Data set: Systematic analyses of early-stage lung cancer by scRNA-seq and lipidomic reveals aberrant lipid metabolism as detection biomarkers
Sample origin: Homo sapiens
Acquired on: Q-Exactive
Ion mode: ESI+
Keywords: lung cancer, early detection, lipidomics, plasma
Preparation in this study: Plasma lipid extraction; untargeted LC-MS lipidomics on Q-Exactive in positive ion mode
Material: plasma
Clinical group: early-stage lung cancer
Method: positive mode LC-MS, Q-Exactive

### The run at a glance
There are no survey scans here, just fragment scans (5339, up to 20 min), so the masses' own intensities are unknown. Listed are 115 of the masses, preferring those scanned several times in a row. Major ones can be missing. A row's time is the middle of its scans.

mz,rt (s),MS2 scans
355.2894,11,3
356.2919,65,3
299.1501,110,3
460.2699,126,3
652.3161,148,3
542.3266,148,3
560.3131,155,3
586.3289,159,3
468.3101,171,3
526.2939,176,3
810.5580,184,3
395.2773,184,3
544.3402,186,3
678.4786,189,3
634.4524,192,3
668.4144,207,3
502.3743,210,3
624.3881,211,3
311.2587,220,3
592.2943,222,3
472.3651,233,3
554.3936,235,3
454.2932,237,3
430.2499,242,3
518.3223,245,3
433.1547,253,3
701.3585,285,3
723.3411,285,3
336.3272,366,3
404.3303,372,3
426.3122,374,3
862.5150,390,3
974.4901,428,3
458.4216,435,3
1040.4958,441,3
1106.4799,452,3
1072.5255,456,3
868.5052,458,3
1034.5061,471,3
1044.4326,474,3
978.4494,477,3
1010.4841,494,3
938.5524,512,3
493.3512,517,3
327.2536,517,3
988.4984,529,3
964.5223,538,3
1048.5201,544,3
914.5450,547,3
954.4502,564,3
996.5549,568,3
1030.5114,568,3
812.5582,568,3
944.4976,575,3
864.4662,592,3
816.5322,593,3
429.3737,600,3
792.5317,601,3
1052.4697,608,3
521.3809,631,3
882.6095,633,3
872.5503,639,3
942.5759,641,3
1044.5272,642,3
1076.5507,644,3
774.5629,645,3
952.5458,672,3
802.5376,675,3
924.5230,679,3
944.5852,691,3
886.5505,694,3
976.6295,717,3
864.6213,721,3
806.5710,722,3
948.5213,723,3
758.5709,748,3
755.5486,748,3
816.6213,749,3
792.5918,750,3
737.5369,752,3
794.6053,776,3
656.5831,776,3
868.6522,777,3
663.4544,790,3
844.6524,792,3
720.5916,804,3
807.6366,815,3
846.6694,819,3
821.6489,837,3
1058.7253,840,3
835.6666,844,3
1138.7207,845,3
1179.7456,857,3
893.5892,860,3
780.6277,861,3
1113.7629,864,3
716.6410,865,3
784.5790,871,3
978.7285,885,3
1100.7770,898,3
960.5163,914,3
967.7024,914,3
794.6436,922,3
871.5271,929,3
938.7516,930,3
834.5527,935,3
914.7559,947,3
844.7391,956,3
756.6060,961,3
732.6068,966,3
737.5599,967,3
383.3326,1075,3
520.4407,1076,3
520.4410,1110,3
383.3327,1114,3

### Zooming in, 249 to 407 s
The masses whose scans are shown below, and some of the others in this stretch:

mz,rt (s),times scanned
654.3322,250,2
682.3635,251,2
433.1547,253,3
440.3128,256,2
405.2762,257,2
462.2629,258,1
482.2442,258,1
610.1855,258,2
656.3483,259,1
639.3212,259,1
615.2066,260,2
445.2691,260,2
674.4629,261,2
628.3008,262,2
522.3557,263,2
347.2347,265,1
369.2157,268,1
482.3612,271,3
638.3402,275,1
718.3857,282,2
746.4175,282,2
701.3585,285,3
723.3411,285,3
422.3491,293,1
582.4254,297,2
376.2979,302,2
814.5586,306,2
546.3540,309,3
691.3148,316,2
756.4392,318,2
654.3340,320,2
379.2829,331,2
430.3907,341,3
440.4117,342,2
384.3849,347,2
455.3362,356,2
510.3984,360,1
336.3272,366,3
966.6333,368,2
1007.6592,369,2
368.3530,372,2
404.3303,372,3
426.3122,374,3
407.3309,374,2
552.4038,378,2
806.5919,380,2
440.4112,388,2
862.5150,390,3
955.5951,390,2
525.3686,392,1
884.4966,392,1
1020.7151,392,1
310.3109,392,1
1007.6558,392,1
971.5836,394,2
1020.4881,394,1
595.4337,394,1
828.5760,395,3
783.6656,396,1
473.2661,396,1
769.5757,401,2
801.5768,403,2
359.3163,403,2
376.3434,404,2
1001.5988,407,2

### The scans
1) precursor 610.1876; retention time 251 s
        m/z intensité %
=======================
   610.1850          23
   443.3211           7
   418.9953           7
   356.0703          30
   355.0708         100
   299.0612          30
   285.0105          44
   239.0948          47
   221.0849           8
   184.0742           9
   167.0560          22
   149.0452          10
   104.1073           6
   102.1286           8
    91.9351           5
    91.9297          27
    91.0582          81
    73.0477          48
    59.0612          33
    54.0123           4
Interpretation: Reads as siloxane background ion.

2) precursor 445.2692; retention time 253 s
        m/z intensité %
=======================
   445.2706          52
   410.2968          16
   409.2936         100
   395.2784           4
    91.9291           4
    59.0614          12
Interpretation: Neutral losses: HCl to 409.2936. Small ions: 59.0614 C2H7N2+. No formula scored well. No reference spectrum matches.

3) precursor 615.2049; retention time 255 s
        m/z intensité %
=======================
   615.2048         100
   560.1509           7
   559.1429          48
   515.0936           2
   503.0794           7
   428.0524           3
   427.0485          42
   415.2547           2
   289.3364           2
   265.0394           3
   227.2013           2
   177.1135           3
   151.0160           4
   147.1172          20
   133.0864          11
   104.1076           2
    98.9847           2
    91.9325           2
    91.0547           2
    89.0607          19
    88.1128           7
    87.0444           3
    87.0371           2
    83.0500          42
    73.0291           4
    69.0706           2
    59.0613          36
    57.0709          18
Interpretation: Neutral losses: C4H8 to 559.1429. Small ions: 91.0547 C7H7+, 89.0607 C4H9O2+, 88.1128 C5H14N+, 87.0444 C4H7O2+, 73.0291 C3H5O2+, 59.0613 C2H7N2+, 57.0709 C4H9+. Ranked ion formulas (unconfirmed): C26H35N2O15+ 0.10. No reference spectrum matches.

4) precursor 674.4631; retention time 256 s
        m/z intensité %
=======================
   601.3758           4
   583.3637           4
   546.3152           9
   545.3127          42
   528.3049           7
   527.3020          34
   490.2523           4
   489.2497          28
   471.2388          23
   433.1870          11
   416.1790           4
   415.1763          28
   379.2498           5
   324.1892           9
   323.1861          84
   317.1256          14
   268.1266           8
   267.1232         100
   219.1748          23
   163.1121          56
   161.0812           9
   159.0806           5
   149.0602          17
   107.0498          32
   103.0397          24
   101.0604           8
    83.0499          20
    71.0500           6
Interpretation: [M+NH4]+ of C39H60O8, probably CC(C)(C)c1cc(CCC(=O)OCC(CO)(CO)COC(=O)CCc2cc(C(C)(C)C)c(O)c(C(C)(C)C)c2)cc(C(C)(C)C)c1O. Likely class: Benzene and substituted derivatives.
Peaks: m/z 545.3127 C31H45O8+; m/z 489.2497 C27H37O8+; m/z 433.1870 C23H29O8+; m/z 379.2498 C22H35O5+; m/z 323.1861 C18H27O5+; m/z 317.1256 C14H21O8+; m/z 267.1232 C14H19O5+; m/z 219.1748 C15H23O+; m/z 163.1121 C11H15O+; m/z 161.0812 C7H13O4+; m/z 159.0806 C11H11O+; m/z 149.0602 C9H9O2+; m/z 107.0498 C7H7O+ hydroxybenzyl; m/z 103.0397 C4H7O3+; m/z 101.0604 C5H9O2+; m/z 83.0499 C5H7O+; m/z 71.0500 C4H7O+
Chance of each structure for C39H60O8 [M+NH4]+: CC(C)(C)c1cc(CCC(=O)OCC(CO)(CO)COC(=O)CCc2cc(C(C)(C)C)c(O)c(C(C)(C)C)c2)cc(C(C)(C)C)c1O: 0.75; something else: 0.25

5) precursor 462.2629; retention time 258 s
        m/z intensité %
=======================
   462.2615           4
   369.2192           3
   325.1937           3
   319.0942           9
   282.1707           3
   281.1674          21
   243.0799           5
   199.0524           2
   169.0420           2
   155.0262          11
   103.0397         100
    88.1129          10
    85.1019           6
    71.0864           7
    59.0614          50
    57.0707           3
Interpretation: Tentative composition C23H41ClNO6+.
Peaks: m/z 462.2615 C23H41ClNO6+ (precursor); m/z 319.0942 C14H20ClO6+; m/z 281.1674 C17H26ClO+; m/z 243.0799 C12H16ClO3+; m/z 155.0262 C8H8ClO+; m/z 103.0397 C4H7O3+; m/z 85.1019 C6H13+; m/z 71.0864 C5H11+
Chance of each structure for C23H37ClO6 [M+NH4]+: CCCCCCCCCc1ccc(OCCOCCOCCOCC(=O)O)c(Cl)c1 (in silico): 0.12; something else: 0.88

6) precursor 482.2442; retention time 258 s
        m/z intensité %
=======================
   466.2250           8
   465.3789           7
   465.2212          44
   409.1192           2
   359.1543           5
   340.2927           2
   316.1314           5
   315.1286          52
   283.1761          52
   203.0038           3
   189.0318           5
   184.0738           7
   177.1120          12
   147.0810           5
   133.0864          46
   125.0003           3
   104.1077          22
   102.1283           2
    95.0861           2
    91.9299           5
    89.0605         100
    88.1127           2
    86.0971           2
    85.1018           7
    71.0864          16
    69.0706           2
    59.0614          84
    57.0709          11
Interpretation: Tentative composition C23H42Cl2NO5+.
Peaks: m/z 465.2212 C23H39Cl2O5+ (loss of NH3); m/z 189.0318 C8H10ClO3+; m/z 147.0810 C10H11O+; m/z 85.1018 C6H13+; m/z 71.0864 C5H11+; m/z 57.0709 C4H9+

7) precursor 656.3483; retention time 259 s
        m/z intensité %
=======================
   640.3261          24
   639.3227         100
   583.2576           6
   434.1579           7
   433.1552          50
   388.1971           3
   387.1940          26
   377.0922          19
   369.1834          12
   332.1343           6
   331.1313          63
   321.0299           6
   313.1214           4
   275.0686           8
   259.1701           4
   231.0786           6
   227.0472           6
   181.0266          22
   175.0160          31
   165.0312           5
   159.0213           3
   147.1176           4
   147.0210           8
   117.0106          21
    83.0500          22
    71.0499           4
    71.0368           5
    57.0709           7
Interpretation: Neutral losses: NH3 to 639.3227. Small ions: 57.0709 C4H9+. No formula scored well. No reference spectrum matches.

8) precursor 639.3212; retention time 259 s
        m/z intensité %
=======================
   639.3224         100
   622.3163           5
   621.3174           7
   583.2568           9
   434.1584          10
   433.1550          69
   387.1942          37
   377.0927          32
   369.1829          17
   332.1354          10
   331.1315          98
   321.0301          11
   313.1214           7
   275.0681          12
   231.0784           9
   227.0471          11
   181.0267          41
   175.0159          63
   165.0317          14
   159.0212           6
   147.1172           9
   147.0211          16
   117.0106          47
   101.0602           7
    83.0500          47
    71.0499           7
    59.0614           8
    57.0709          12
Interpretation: Small ions: 59.0614 C2H7N2+, 57.0709 C4H9+. No formula scored well. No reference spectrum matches.

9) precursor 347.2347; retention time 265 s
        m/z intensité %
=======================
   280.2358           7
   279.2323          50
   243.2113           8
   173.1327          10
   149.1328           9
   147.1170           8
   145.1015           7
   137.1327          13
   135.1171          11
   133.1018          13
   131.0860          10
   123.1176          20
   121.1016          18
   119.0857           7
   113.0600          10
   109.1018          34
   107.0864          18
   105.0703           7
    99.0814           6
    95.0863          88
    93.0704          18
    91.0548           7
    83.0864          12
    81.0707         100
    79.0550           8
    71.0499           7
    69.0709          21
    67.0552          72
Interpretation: Ion formula C19H36ClO3+; adduct and structure open. This ion alone may not settle the call.
Peaks: m/z 279.2323 C18H31O2+; m/z 243.2113 C18H27+; m/z 173.1327 C13H17+; m/z 149.1328 C11H17+; m/z 147.1170 C11H15+; m/z 145.1015 C11H13+; m/z 137.1327 C10H17+; m/z 135.1171 C10H15+; m/z 133.1018 C10H13+; m/z 131.0860 C10H11+; m/z 123.1176 C9H15+; m/z 121.1016 C9H13+; m/z 119.0857 C9H11+; m/z 113.0600 C6H9O2+; m/z 109.1018 C8H13+; m/z 107.0864 C8H11+; m/z 105.0703 C8H9+; m/z 99.0814 C6H11O+; m/z 95.0863 C7H11+; m/z 93.0704 C7H9+; m/z 91.0548 C7H7+; m/z 83.0864 C6H11+; m/z 81.0707 C6H9+; m/z 79.0550 C6H7+; m/z 71.0499 C4H7O+; m/z 69.0709 C5H9+; m/z 67.0552 C5H7+

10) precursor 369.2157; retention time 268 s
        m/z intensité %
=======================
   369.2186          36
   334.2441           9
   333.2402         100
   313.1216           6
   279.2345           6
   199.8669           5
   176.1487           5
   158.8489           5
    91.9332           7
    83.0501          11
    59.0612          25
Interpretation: Likely formula C19H35ClO3 ([M+Na]+, ion C19H35ClNaO3+).
Peaks: m/z 369.2186 C19H35ClNaO3+ (precursor); m/z 333.2402 C19H34NaO3+ (loss of HCl); m/z 279.2345 C18H31O2+; m/z 83.0501 C5H7O+

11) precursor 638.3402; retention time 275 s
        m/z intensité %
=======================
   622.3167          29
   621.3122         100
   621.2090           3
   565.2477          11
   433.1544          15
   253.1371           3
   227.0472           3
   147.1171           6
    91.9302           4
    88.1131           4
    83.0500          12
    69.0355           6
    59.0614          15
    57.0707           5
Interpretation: Small ions: 59.0614 C2H7N2+. Ranked ion formulas (unconfirmed): C35H48N3O8+ 0.10. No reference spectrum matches.

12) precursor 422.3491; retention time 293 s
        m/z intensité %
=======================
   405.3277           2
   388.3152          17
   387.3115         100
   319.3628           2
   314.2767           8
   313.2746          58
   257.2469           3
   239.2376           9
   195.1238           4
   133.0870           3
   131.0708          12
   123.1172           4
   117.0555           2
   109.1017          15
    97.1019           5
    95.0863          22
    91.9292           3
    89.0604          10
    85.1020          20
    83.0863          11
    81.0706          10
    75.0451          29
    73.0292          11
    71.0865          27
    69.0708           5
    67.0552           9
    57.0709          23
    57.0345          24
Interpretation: [M+NH4]+ of C22H44O6; a weak lead is [3-(2,3-dihydroxypropoxy)-2-hydroxypropyl] hexadecanoate, CCCCCCCCCCCCCCCC(=O)OCC(O)COCC(O)CO or something close to it. Likely class: Glycerolipids.
Peaks: m/z 387.3115 C22H43O5+ (loss of H2O + NH3); m/z 313.2746 C19H37O3+; m/z 195.1238 C8H19O5+; m/z 131.0708 C6H11O3+; m/z 123.1172 C9H15+; m/z 109.1017 C8H13+; m/z 97.1019 C7H13+; m/z 95.0863 C7H11+; m/z 85.1020 C6H13+; m/z 83.0863 C6H11+; m/z 81.0706 C6H9+; m/z 75.0451 C3H7O2+; m/z 73.0292 C3H5O2+; m/z 71.0865 C5H11+; m/z 69.0708 C5H9+; m/z 67.0552 C5H7+; m/z 57.0709 C4H9+; m/z 57.0345 C3H5O+
Chance of each structure for C22H44O6 [M+NH4]+: [3-(2,3-dihydroxypropoxy)-2-hydroxypropyl] hexadecanoate, CCCCCCCCCCCCCCCC(=O)OCC(O)COCC(O)CO: 0.42; CC(C)CCCCCCCCCCCCC(=O)OCC(O)COCC(O)CO: 0.05; CCCCCCCCCCCCCCCC(=O)OC(CO)COCC(O)CO (in silico): 0.05; [2-(2,3-dihydroxypropoxy)-3-hydroxypropyl] hexadecanoate, CCCCCCCCCCCCCCCC(=O)OCC(CO)OCC(O)CO: 0.04; something else: 0.44

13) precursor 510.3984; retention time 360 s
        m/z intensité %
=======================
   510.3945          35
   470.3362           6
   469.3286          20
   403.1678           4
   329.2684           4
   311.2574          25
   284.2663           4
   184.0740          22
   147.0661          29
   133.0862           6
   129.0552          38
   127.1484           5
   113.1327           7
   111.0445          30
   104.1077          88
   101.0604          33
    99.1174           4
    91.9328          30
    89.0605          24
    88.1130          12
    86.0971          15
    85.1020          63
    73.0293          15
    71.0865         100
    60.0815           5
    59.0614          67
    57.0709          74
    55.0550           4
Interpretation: Small ions: 127.1484 C9H19+, 113.1327 C8H17+, 104.1077 C5H14NO+, 89.0605 C4H9O2+, 88.1130 C5H14N+, 86.0971 C5H12N+, 85.1020 C6H13+, 73.0293 C3H5O2+, 71.0865 C5H11+, 59.0614 C2H7N2+, 57.0709 C4H9+. No formula scored well. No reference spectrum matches.

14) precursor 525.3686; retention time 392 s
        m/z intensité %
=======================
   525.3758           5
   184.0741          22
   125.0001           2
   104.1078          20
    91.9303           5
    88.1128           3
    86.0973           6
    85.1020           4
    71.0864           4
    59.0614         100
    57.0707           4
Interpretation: Small ions: 104.1078 C5H14NO+, 86.0973 C5H12N+, 59.0614 C2H7N2+. Ranked ion formulas (unconfirmed): C32H49N2O4+ 0.26. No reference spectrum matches.

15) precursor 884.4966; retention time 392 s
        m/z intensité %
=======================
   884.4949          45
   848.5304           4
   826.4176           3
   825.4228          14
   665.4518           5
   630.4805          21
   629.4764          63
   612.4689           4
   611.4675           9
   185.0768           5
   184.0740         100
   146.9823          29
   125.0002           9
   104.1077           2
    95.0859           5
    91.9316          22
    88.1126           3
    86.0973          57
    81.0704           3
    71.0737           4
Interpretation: Neutral losses: C3H9N to 825.4228. Small ions: 86.0973 C5H12N+. No formula scored well. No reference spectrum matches.

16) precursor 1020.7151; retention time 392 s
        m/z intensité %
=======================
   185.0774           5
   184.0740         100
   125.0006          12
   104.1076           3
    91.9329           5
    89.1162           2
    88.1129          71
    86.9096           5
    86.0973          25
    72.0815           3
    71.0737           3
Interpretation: Small ions: 88.1129 C5H14N+, 86.0973 C5H12N+. No formula scored well. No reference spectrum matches.

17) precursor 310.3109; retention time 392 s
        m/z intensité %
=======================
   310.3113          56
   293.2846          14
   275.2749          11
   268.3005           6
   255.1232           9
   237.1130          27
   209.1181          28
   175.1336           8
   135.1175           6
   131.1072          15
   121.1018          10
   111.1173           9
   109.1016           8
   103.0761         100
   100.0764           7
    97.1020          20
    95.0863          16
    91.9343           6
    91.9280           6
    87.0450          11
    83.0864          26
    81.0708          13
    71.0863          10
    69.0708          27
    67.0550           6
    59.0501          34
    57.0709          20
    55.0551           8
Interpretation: Tentative composition C20H40NO+.
Peaks: m/z 310.3113 C20H40NO+ (precursor); m/z 293.2846 C20H37O+ (loss of NH3); m/z 275.2749 C20H35+ (loss of H2O + NH3); m/z 268.3005 C18H38N+ (loss of C2H2O); m/z 135.1175 C10H15+; m/z 121.1018 C9H13+; m/z 111.1173 C8H15+; m/z 109.1016 C8H13+; m/z 100.0764 C5H10NO+; m/z 97.1020 C7H13+; m/z 95.0863 C7H11+; m/z 83.0864 C6H11+; m/z 81.0708 C6H9+; m/z 71.0863 C5H11+; m/z 69.0708 C5H9+; m/z 67.0550 C5H7+; m/z 59.0501 C3H7O+; m/z 57.0709 C4H9+; m/z 55.0551 C4H7+

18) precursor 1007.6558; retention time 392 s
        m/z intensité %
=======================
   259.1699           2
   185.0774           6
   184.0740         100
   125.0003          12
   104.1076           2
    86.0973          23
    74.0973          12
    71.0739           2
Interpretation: Small ions: 86.0973 C5H12N+, 74.0973 C4H12N+. No formula scored well. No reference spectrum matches.

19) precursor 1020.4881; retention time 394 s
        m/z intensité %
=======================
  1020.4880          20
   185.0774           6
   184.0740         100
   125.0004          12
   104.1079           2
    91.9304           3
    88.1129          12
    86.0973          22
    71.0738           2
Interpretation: Small ions: 88.1129 C5H14N+, 86.0973 C5H12N+. No formula scored well. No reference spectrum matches.

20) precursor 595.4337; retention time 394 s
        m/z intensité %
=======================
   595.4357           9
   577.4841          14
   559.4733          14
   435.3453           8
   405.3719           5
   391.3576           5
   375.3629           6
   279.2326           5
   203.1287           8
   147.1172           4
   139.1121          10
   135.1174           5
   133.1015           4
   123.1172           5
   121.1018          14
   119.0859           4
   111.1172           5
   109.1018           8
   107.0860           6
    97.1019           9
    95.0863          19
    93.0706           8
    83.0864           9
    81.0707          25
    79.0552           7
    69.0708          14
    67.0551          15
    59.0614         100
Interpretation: Small ions: 121.1018 C9H13+, 109.1018 C8H13+, 107.0860 C8H11+, 97.1019 C7H13+, 95.0863 C7H11+, 93.0706 C7H9+, 83.0864 C6H11+, 81.0707 C6H9+, 79.0552 C6H7+, 69.0708 C5H9+, 67.0551 C5H7+, 59.0614 C2H7N2+. Ranked ion formulas (unconfirmed): C33H59N2O7+ 0.12. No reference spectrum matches.

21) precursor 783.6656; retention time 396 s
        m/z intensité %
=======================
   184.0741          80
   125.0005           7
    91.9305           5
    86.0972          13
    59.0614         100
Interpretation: Small ions: 86.0972 C5H12N+, 59.0614 C2H7N2+. No formula scored well. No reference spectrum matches.

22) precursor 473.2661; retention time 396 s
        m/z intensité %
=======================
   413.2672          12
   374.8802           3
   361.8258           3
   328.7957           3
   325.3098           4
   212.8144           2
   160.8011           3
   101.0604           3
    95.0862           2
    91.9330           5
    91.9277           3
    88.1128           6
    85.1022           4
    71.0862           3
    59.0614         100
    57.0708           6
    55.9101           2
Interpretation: Small ions: 88.1128 C5H14N+, 59.0614 C2H7N2+, 57.0708 C4H9+. Ranked ion formulas (unconfirmed): C26H37N2O6+ 0.13. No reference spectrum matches.

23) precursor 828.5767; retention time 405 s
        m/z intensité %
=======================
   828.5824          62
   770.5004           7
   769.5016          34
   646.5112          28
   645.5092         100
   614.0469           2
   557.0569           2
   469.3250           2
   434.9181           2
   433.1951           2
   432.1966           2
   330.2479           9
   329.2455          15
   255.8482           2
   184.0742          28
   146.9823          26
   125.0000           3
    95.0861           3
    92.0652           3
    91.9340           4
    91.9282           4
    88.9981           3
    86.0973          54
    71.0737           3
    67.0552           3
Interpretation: Tentatively the lipid PC 35:1;O2 (C43H84NO10P, [M+Na]+).
Peaks: m/z 828.5824 C43H84NNaO10P+ (precursor); m/z 770.5004 C39H74NNaO10P+ (loss of C4H10); m/z 769.5016 C40H75NaO10P+ (loss of C3H9N); m/z 329.2455 C20H34NaO2+; m/z 146.9823 C2H5NaO4P+; m/z 86.0973 C5H12N+

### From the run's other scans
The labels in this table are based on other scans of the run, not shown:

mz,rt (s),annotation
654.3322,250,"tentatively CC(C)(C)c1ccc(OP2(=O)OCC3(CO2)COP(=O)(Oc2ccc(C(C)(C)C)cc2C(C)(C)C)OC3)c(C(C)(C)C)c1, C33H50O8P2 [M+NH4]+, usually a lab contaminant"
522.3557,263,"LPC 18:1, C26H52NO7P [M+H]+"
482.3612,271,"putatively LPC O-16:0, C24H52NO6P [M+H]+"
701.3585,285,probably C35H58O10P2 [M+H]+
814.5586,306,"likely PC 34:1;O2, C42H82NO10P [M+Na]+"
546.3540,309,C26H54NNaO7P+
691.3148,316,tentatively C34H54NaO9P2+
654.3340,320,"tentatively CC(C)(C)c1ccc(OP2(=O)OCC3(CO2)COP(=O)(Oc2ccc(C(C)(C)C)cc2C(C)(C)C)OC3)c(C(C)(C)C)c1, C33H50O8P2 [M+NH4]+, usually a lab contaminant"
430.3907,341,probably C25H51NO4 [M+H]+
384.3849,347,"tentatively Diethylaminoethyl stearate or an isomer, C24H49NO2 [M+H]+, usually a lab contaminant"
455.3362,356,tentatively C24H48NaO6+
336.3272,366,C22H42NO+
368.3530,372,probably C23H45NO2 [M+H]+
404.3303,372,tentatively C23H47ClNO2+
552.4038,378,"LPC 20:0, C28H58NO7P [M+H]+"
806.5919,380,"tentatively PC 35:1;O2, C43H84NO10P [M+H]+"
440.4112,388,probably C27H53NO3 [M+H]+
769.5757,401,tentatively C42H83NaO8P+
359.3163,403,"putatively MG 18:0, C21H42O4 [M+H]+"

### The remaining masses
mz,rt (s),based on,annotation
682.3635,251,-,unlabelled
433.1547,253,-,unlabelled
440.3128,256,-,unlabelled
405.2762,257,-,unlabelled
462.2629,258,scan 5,tentatively C23H41ClNO6+
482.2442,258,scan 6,tentatively C23H42Cl2NO5+
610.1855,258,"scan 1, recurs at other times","probably a siloxane background ion (perhaps background, or a peak's tail)"
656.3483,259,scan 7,unlabelled
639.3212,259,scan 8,unlabelled
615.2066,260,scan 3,unlabelled
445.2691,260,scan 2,unlabelled
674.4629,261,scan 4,"likely CC(C)(C)c1cc(CCC(=O)OCC(CO)(CO)COC(=O)CCc2cc(C(C)(C)C)c(O)c(C(C)(C)C)c2)cc(C(C)(C)C)c1O, C39H60O8 [M+NH4]+, usually a lab contaminant"
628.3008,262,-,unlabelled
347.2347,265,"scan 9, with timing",probably [M+H]+ of the molecule that gives 369.2157 (C19H35ClO3)
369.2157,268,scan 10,probably C19H35ClO3 [M+Na]+
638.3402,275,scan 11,unlabelled
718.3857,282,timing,probably [M+NH4]+ of the molecule that gives 701.3585 (C35H58O10P2)
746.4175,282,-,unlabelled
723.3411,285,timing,probably [M+Na]+ of the molecule that gives 701.3585 (C35H58O10P2)
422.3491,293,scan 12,"tentatively [3-(2,3-dihydroxypropoxy)-2-hydroxypropyl] hexadecanoate or an isomer, C22H44O6 [M+NH4]+, usually a lab contaminant"
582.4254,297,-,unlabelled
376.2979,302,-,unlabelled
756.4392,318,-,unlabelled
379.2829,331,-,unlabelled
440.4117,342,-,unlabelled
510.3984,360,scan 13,unlabelled
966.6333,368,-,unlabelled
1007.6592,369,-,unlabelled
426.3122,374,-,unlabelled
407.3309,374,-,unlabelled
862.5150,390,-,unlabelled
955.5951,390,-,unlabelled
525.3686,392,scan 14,unlabelled
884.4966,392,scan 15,unlabelled
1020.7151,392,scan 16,unlabelled
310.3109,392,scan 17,tentatively C20H40NO+
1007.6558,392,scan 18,unlabelled
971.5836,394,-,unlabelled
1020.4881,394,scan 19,unlabelled
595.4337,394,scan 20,unlabelled
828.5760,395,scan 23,"tentatively PC 35:1;O2, C43H84NO10P [M+Na]+"
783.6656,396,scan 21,unlabelled
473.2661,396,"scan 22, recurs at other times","unlabelled (perhaps background, or a peak's tail)"
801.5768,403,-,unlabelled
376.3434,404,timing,probably [M+NH4]+ of the molecule that gives 359.3163 (putatively MG 18:0)
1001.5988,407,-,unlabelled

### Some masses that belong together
- At 268 s, 2 masses probably come from one molecule, C19H35ClO3: 369.2157 [M+Na]+ and 347.2347 [M+H]+.
- At 285 s, 3 masses probably come from one molecule, C35H58O10P2: 701.3585 [M+H]+, 723.3411 [M+Na]+ and 718.3857 [M+NH4]+.
- At 403 s, 2 masses probably come from one molecule, putatively MG 18:0 (C21H42O4): 359.3163 [M+H]+ and 376.3434 [M+NH4]+.